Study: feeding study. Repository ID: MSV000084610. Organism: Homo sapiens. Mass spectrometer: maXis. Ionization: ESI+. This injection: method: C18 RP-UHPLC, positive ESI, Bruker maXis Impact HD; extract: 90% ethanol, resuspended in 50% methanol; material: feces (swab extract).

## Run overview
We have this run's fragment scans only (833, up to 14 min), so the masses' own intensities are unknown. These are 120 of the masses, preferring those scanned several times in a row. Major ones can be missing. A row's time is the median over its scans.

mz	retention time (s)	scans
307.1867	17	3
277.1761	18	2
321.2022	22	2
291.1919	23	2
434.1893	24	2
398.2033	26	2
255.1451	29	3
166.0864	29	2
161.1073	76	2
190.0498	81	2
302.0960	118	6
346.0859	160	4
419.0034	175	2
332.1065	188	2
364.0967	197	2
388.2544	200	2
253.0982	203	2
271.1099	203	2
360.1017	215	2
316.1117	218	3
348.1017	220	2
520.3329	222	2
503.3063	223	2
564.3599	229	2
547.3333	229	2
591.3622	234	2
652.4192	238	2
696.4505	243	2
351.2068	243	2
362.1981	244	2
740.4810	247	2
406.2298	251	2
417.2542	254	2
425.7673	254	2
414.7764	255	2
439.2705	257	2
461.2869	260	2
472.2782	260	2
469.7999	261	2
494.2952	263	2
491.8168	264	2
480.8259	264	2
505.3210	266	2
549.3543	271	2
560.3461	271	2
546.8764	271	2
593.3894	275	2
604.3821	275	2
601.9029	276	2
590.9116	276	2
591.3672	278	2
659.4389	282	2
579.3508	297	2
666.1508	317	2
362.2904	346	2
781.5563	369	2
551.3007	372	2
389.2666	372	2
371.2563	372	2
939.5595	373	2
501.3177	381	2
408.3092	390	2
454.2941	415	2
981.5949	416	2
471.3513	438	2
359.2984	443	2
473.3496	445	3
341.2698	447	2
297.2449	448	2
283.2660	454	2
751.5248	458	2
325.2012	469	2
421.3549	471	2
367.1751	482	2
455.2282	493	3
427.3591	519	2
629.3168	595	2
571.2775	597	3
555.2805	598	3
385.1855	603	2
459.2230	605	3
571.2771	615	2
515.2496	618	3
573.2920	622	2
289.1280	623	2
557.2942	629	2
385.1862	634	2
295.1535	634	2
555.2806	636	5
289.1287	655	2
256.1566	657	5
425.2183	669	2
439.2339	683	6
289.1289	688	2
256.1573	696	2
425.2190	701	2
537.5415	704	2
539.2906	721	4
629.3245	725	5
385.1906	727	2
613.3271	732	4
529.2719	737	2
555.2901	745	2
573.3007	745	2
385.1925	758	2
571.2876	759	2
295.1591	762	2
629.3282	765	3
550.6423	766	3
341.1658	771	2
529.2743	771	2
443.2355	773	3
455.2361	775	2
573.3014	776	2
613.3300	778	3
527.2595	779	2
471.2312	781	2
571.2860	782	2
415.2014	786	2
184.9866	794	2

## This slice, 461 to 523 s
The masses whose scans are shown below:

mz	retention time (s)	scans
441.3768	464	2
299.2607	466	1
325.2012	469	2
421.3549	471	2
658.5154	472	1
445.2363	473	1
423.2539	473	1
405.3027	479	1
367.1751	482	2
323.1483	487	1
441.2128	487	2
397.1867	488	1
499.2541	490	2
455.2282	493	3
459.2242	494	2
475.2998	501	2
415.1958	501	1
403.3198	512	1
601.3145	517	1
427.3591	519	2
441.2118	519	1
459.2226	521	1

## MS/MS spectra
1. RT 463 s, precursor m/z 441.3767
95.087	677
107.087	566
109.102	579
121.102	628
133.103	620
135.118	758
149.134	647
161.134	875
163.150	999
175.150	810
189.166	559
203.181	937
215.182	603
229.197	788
Composition C30H49O2+; not identified further. Estimated probability 1.00. Class: Prenol lipids.
Peaks:
- m/z 95.087 C7H11+
- m/z 107.087 C8H11+
- m/z 109.102 C8H13+
- m/z 121.102 C9H13+
- m/z 133.103 C10H13+
- m/z 135.118 C10H15+
- m/z 149.134 C11H17+
- m/z 203.181 C15H23+
- m/z 229.197 C17H25+

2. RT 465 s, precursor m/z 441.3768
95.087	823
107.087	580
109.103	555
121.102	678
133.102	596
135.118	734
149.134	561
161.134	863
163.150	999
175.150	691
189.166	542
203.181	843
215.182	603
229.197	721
Composition C30H49O2+; not identified further. Estimated probability 1.00.
Peaks:
- m/z 95.087 C7H11+
- m/z 107.087 C8H11+
- m/z 109.103 C8H13+
- m/z 121.102 C9H13+
- m/z 133.102 C10H13+
- m/z 135.118 C10H15+
- m/z 149.134 C11H17+
- m/z 189.166 C14H21+
- m/z 203.181 C15H23+
- m/z 229.197 C17H25+

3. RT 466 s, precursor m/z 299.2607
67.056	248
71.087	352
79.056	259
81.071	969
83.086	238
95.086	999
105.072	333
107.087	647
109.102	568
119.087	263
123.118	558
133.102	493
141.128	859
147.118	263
Tentatively 10-Oxooctadecanoic acid, CCCCCCCCC(=O)CCCCCCCCC(=O)O (C18H34O3, [M+H]+). Estimated probability 0.64.
Candidates for C18H34O3 [M+H]+, with the chance of each:
- 10-Oxooctadecanoic acid, CCCCCCCCC(=O)CCCCCCCCC(=O)O 64%
- not listed 36%
Peaks:
- m/z 67.056 C5H7+
- m/z 71.087 C5H11+
- m/z 81.071 C6H9+
- m/z 83.086 C6H11+
- m/z 95.086 C7H11+
- m/z 109.102 C8H13+
- m/z 119.087 C9H11+
- m/z 123.118 C9H15+
- m/z 133.102 C10H13+
- m/z 141.128 C9H17O+
- m/z 147.118 C11H15+

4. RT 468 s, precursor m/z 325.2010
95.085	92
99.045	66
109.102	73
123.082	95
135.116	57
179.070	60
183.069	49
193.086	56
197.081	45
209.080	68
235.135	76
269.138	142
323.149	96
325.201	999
Ion formula probably C18H29O5+. A better scan would help confirm this. Estimated probability 0.79.
Peaks:
- m/z 95.085 C7H11+
- m/z 99.045 C5H7O2+
- m/z 109.102 C8H13+
- m/z 135.116 C10H15+
- m/z 179.070 C10H11O3+
- m/z 193.086 C11H13O3+
- m/z 197.081 C10H13O4+
- m/z 209.080 C11H13O4+
- m/z 269.138 C14H21O5+
- m/z 325.201 precursor

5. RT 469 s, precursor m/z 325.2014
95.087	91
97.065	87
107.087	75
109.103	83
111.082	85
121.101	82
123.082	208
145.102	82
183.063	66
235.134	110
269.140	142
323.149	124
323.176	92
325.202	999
Ion formula probably C18H29O5+. A better scan would help confirm this.

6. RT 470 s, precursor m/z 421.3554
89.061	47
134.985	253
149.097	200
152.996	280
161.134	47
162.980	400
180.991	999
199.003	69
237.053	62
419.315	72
Ion formula probably C23H49O6+. Much of the strong signal is not assigned to this ion.

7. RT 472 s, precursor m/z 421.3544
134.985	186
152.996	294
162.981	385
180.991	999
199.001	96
Ion formula probably C23H49O6+. Much of the strong signal is not assigned to this ion.

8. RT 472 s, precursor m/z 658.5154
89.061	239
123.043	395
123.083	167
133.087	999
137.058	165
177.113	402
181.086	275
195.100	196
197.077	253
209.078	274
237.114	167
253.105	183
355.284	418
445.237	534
Ion formula probably C33H72NO11+. A better scan would help confirm this.

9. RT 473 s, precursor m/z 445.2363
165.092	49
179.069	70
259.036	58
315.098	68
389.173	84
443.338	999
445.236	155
Ion formula probably C20H39NaO7P+. Much of the strong signal is not assigned to this ion.

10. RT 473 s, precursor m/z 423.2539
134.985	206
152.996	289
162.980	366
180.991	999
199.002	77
Tentatively dibutyl 2-dibutoxyphosphorylbutanedioate, CCCCOC(=O)CC(C(=O)OCCCC)P(=O)(OCCCC)OCCCC (C20H39O7P, [M+H]+). A better scan would help confirm this. Estimated probability 0.53.
Candidates for C20H39O7P [M+H]+, with the chance of each:
- dibutyl 2-dibutoxyphosphorylbutanedioate, CCCCOC(=O)CC(C(=O)OCCCC)P(=O)(OCCCC)OCCCC 53%
- not listed 47%
Peaks:
- m/z 134.985 C3H4O4P+
- m/z 162.980 C4H4O5P+
- m/z 180.991 C4H6O6P+

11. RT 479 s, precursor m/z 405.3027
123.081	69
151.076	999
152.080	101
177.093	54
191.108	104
[M+H]+ of C25H40O4; a weak lead is 11'-Carboxy-gamma-chromanol, Cc1c(O)cc2c(c1C)OC(C)(CCCC(C)CCCC(C)CCC(=O)O)CC2 or something close to it. Estimated probability 0.52.
Candidates for C25H40O4 [M+H]+, with the chance of each:
- 11'-Carboxy-gamma-chromanol, Cc1c(O)cc2c(c1C)OC(C)(CCCC(C)CCCC(C)CCC(=O)O)CC2 48%
- not listed 52%
Peaks:
- m/z 123.081 C8H11O+
- m/z 151.076 C9H11O2+
- m/z 191.108 C12H15O2+

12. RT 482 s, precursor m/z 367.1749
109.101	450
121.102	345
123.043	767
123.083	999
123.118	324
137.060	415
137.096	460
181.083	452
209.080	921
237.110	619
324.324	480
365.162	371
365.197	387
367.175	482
By mass alone: 123.118 C9H15+, 121.102 C9H13+, 109.101 C8H13+.

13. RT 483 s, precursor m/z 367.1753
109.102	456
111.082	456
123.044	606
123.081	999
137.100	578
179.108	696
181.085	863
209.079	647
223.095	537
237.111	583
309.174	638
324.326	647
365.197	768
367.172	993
Ion formula probably C17H28NaO7+. The call may need more than this one scan. Estimated probability 0.53.
Peaks:
- m/z 109.102 C8H13+
- m/z 111.082 C7H11O+
- m/z 123.044 C7H7O2+
- m/z 123.081 C8H11O+
- m/z 179.108 C11H15O2+
- m/z 181.085 C10H13O3+
- m/z 209.079 C9H14NaO4+
- m/z 223.095 C10H16NaO4+
- m/z 367.172 precursor

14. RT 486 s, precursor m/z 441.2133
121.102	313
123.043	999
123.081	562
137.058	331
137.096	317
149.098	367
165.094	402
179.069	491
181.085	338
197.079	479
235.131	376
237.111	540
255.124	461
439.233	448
Ion formula probably C20H34NaO9+. A better scan would help confirm this. Estimated probability 0.74.
Peaks:
- m/z 121.102 C9H13+
- m/z 123.081 C8H11O+
- m/z 137.058 C6H10NaO2+
- m/z 137.096 C9H13O+
- m/z 197.079 C8H14NaO4+
- m/z 255.124 C13H19O5+

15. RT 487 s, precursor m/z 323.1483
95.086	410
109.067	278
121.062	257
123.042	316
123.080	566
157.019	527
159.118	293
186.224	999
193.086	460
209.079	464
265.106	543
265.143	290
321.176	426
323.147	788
Ion formula probably C15H24NaO6+. The call may need more than this one scan. Estimated probability 0.71.
Peaks:
- m/z 95.086 C7H11+
- m/z 121.062 C6H10NaO+
- m/z 123.042 C5H8NaO2+
- m/z 123.080 C8H11O+
- m/z 159.118 C12H15+
- m/z 193.086 C11H13O3+
- m/z 323.147 precursor

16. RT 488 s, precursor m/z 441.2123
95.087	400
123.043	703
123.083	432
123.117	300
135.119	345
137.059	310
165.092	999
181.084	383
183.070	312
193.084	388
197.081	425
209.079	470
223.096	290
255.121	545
Ion formula probably C20H34NaO9+. A better scan would help confirm this. Estimated probability 0.75.
Peaks:
- m/z 95.087 C7H11+
- m/z 123.117 C9H15+
- m/z 137.059 C8H9O2+
- m/z 165.092 C10H13O2+
- m/z 181.084 C8H14NaO3+
- m/z 193.084 C9H14NaO3+
- m/z 197.081 C10H13O4+
- m/z 209.079 C9H14NaO4+
- m/z 223.096 C12H15O4+

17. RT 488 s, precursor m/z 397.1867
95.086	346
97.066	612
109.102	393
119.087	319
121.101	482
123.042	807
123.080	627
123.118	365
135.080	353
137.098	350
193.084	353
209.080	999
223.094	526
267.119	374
By mass alone: 123.118 C9H15+, 121.101 C9H13+, 119.087 C9H11+, 109.102 C8H13+, 97.066 C6H9O+, 95.086 C7H11+.

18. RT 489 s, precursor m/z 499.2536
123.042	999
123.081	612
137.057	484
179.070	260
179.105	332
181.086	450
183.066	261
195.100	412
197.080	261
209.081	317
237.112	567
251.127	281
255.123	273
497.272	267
Ion formula probably C23H40NaO10+. Estimated probability 0.56.
Peaks:
- m/z 123.042 C5H8NaO2+
- m/z 123.081 C8H11O+
- m/z 137.057 C6H10NaO2+
- m/z 179.070 C10H11O3+
- m/z 179.105 C9H16NaO2+
- m/z 181.086 C10H13O3+
- m/z 183.066 C9H11O4+
- m/z 209.081 C11H13O4+
- m/z 237.112 C13H17O4+

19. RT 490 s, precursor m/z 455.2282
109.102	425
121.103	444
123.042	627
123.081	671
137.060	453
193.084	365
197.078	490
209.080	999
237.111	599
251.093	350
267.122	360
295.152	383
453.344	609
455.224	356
Likely formula C21H36O9 ([M+Na]+, ion C21H36NaO9+). A better scan would help confirm this. Estimated probability 0.73.
Peaks:
- m/z 109.102 C8H13+
- m/z 121.103 C9H13+
- m/z 123.042 C5H8NaO2+
- m/z 123.081 C8H11O+
- m/z 137.060 C8H9O2+
- m/z 193.084 C9H14NaO3+
- m/z 197.078 C8H14NaO4+
- m/z 455.224 precursor

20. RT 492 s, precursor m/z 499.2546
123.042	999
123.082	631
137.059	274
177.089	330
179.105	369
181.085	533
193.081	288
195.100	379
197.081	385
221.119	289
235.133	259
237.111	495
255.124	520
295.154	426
By mass alone: 123.082 C8H11O+.

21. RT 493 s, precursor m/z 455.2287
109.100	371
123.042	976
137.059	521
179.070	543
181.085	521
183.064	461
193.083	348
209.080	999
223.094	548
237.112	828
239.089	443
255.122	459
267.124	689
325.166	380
Likely formula C21H36O9 ([M+Na]+, ion C21H36NaO9+). A better scan would help confirm this. Estimated probability 0.81.
Peaks:
- m/z 123.042 C5H8NaO2+
- m/z 137.059 C8H9O2+
- m/z 179.070 C10H11O3+
- m/z 193.083 C9H14NaO3+
- m/z 223.094 C10H16NaO4+
- m/z 237.112 C13H17O4+
- m/z 239.089 C10H16NaO5+
- m/z 267.124 C14H19O5+
- m/z 325.166 C17H25O6+

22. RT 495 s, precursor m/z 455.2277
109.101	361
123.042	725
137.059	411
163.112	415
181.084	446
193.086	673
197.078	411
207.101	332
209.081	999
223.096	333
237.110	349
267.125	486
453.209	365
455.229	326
Likely formula C21H36O9 ([M+Na]+, ion C21H36NaO9+). A better scan would help confirm this. Estimated probability 0.82.
Peaks:
- m/z 109.101 C8H13+
- m/z 123.042 C5H8NaO2+
- m/z 137.059 C8H9O2+
- m/z 163.112 C11H15O+
- m/z 181.084 C8H14NaO3+
- m/z 193.086 C11H13O3+
- m/z 197.078 C8H14NaO4+
- m/z 209.081 C11H13O4+
- m/z 223.096 C12H15O4+
- m/z 237.110 C11H18NaO4+
- m/z 455.229 precursor

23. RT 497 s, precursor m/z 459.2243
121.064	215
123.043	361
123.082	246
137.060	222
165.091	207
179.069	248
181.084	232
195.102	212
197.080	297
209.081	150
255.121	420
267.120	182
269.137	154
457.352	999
No confident match or formula.

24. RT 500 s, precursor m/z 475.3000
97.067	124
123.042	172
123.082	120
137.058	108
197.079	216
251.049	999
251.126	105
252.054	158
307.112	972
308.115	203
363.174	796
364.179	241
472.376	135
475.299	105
Ion formula probably C28H44O4P+.

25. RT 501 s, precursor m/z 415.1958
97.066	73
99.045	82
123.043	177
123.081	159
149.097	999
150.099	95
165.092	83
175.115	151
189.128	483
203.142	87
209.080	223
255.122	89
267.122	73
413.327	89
Tentative formulas, best first: C20H31O9+, score 0.58; C24H31O4S+, score 0.21; C21H35O4S2+, score 0.08. Top candidate: [M+H]+ of C20H30O9. Under C20H31O9+: fragment formulas: 267.122 C14H19O5+, 255.122 C13H19O5+, 209.080 C11H13O4+, 203.142 C14H19O+, 189.128 C13H17O+, 165.092 C10H13O2+, 149.097 C10H13O+, 123.081 C8H11O+, 123.043 C7H7O2+, 99.045 C5H7O2+, 97.066 C6H9O+.

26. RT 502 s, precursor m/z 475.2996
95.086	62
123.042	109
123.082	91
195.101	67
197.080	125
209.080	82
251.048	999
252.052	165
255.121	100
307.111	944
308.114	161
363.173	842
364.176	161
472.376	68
Tentatively bis(2,4-ditert-butylphenyl) hydrogen phosphate, CC(C)(C)c1ccc(OP(=O)(O)Oc2ccc(C(C)(C)C)cc2C(C)(C)C)c(C(C)(C)C)c1 (C28H43O4P, [M+H]+). Estimated probability 0.67.
Candidates for C28H43O4P [M+H]+, with the chance of each:
- bis(2,4-ditert-butylphenyl) hydrogen phosphate, CC(C)(C)c1ccc(OP(=O)(O)Oc2ccc(C(C)(C)C)cc2C(C)(C)C)c(C(C)(C)C)c1 67%
- not listed 33%
Peaks:
- m/z 95.086 C7H11+
- m/z 307.111 C16H20O4P+
- m/z 363.173 C20H28O4P+

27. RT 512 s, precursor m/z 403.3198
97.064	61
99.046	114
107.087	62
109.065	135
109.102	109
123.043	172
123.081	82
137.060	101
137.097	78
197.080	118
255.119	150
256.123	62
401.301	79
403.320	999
Ion formula probably C26H43O3+. A better scan would help confirm this.

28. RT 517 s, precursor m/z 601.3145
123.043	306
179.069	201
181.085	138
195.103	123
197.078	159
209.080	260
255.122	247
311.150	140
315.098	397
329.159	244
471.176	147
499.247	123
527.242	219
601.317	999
Likely formula C28H51O10P ([M+Na]+, ion C28H51NaO10P+). A better scan would help confirm this. Estimated probability 0.76.
Peaks:
- m/z 123.043 C5H8NaO2+
- m/z 195.103 C11H15O3+
- m/z 197.078 C8H14NaO4+
- m/z 311.150 C16H23O6+
- m/z 471.176 C20H33NaO9P+
- m/z 527.242 C24H41NaO9P+
- m/z 601.317 precursor

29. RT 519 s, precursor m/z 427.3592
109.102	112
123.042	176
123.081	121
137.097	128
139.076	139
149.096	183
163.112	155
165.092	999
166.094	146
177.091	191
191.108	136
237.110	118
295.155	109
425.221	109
Ion formula probably C29H47O2+. Estimated probability 0.89.
Peaks:
- m/z 109.102 C8H13+
- m/z 123.081 C8H11O+
- m/z 137.097 C9H13O+
- m/z 139.076 C8H11O2+
- m/z 149.096 C10H13O+
- m/z 163.112 C11H15O+
- m/z 165.092 C10H13O2+
- m/z 177.091 C11H13O2+
- m/z 191.108 C12H15O2+

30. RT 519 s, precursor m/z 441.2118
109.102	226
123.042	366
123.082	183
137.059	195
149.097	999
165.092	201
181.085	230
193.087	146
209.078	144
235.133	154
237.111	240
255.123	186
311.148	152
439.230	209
By mass alone: 149.097 C10H13O+, 109.102 C8H13+.

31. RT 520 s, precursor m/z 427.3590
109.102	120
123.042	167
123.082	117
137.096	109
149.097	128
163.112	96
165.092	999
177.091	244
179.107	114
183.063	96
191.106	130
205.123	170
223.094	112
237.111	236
Ion formula probably C29H47O2+. Estimated probability 0.77.
Peaks:
- m/z 109.102 C8H13+
- m/z 137.096 C9H13O+
- m/z 149.097 C10H13O+
- m/z 163.112 C11H15O+
- m/z 165.092 C10H13O2+
- m/z 177.091 C11H13O2+
- m/z 179.107 C11H15O2+
- m/z 191.106 C12H15O2+
- m/z 205.123 C13H17O2+

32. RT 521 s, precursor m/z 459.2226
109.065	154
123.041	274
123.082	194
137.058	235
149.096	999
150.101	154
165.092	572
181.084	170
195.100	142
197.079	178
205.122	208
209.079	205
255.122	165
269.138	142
Reads as magnesium adduct ion (MgC16H38N3O8Cl+). A better scan would help confirm this. Estimated probability 0.68.

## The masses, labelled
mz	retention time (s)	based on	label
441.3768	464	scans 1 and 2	C30H49O2+
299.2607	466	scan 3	tentatively 10-Oxooctadecanoic acid, C18H34O3 [M+H]+
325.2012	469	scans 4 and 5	tentatively C18H29O5+
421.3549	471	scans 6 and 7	tentatively C23H49O6+ (the spectrum may be mixed)
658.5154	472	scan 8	tentatively C33H72NO11+
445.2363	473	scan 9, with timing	probably [M+Na]+ of the molecule that gives 423.2539 (tentatively dibutyl 2-dibutoxyphosphorylbutanedioate), usually a lab contaminant
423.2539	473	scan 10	tentatively dibutyl 2-dibutoxyphosphorylbutanedioate, C20H39O7P [M+H]+, usually a lab contaminant
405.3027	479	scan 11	tentatively 11'-Carboxy-gamma-chromanol or an isomer, C25H40O4 [M+H]+
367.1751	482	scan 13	tentatively C17H28NaO7+
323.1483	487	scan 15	tentatively C15H24NaO6+
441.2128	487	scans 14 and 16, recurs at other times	tentatively C20H34NaO9+ (perhaps background, or a peak's tail)
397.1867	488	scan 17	unknown
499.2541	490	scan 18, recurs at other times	tentatively C23H40NaO10+ (perhaps background, or a peak's tail)
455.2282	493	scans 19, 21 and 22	probably C21H36O9 [M+Na]+
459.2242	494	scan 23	unknown
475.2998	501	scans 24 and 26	tentatively bis(2,4-ditert-butylphenyl) hydrogen phosphate, C28H43O4P [M+H]+, usually a lab contaminant
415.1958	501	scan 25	unknown
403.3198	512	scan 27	tentatively C26H43O3+
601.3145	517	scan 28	probably C28H51O10P [M+Na]+
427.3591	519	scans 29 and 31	tentatively C29H47O2+
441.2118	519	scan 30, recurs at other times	unknown (perhaps background, or a peak's tail)
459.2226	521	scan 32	probably a magnesium adduct ion

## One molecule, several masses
- At 473 s, 2 masses probably come from one molecule, tentatively dibutyl 2-dibutoxyphosphorylbutanedioate (C20H39O7P), usually a lab contaminant: 423.2539 [M+H]+ and 445.2363 [M+Na]+.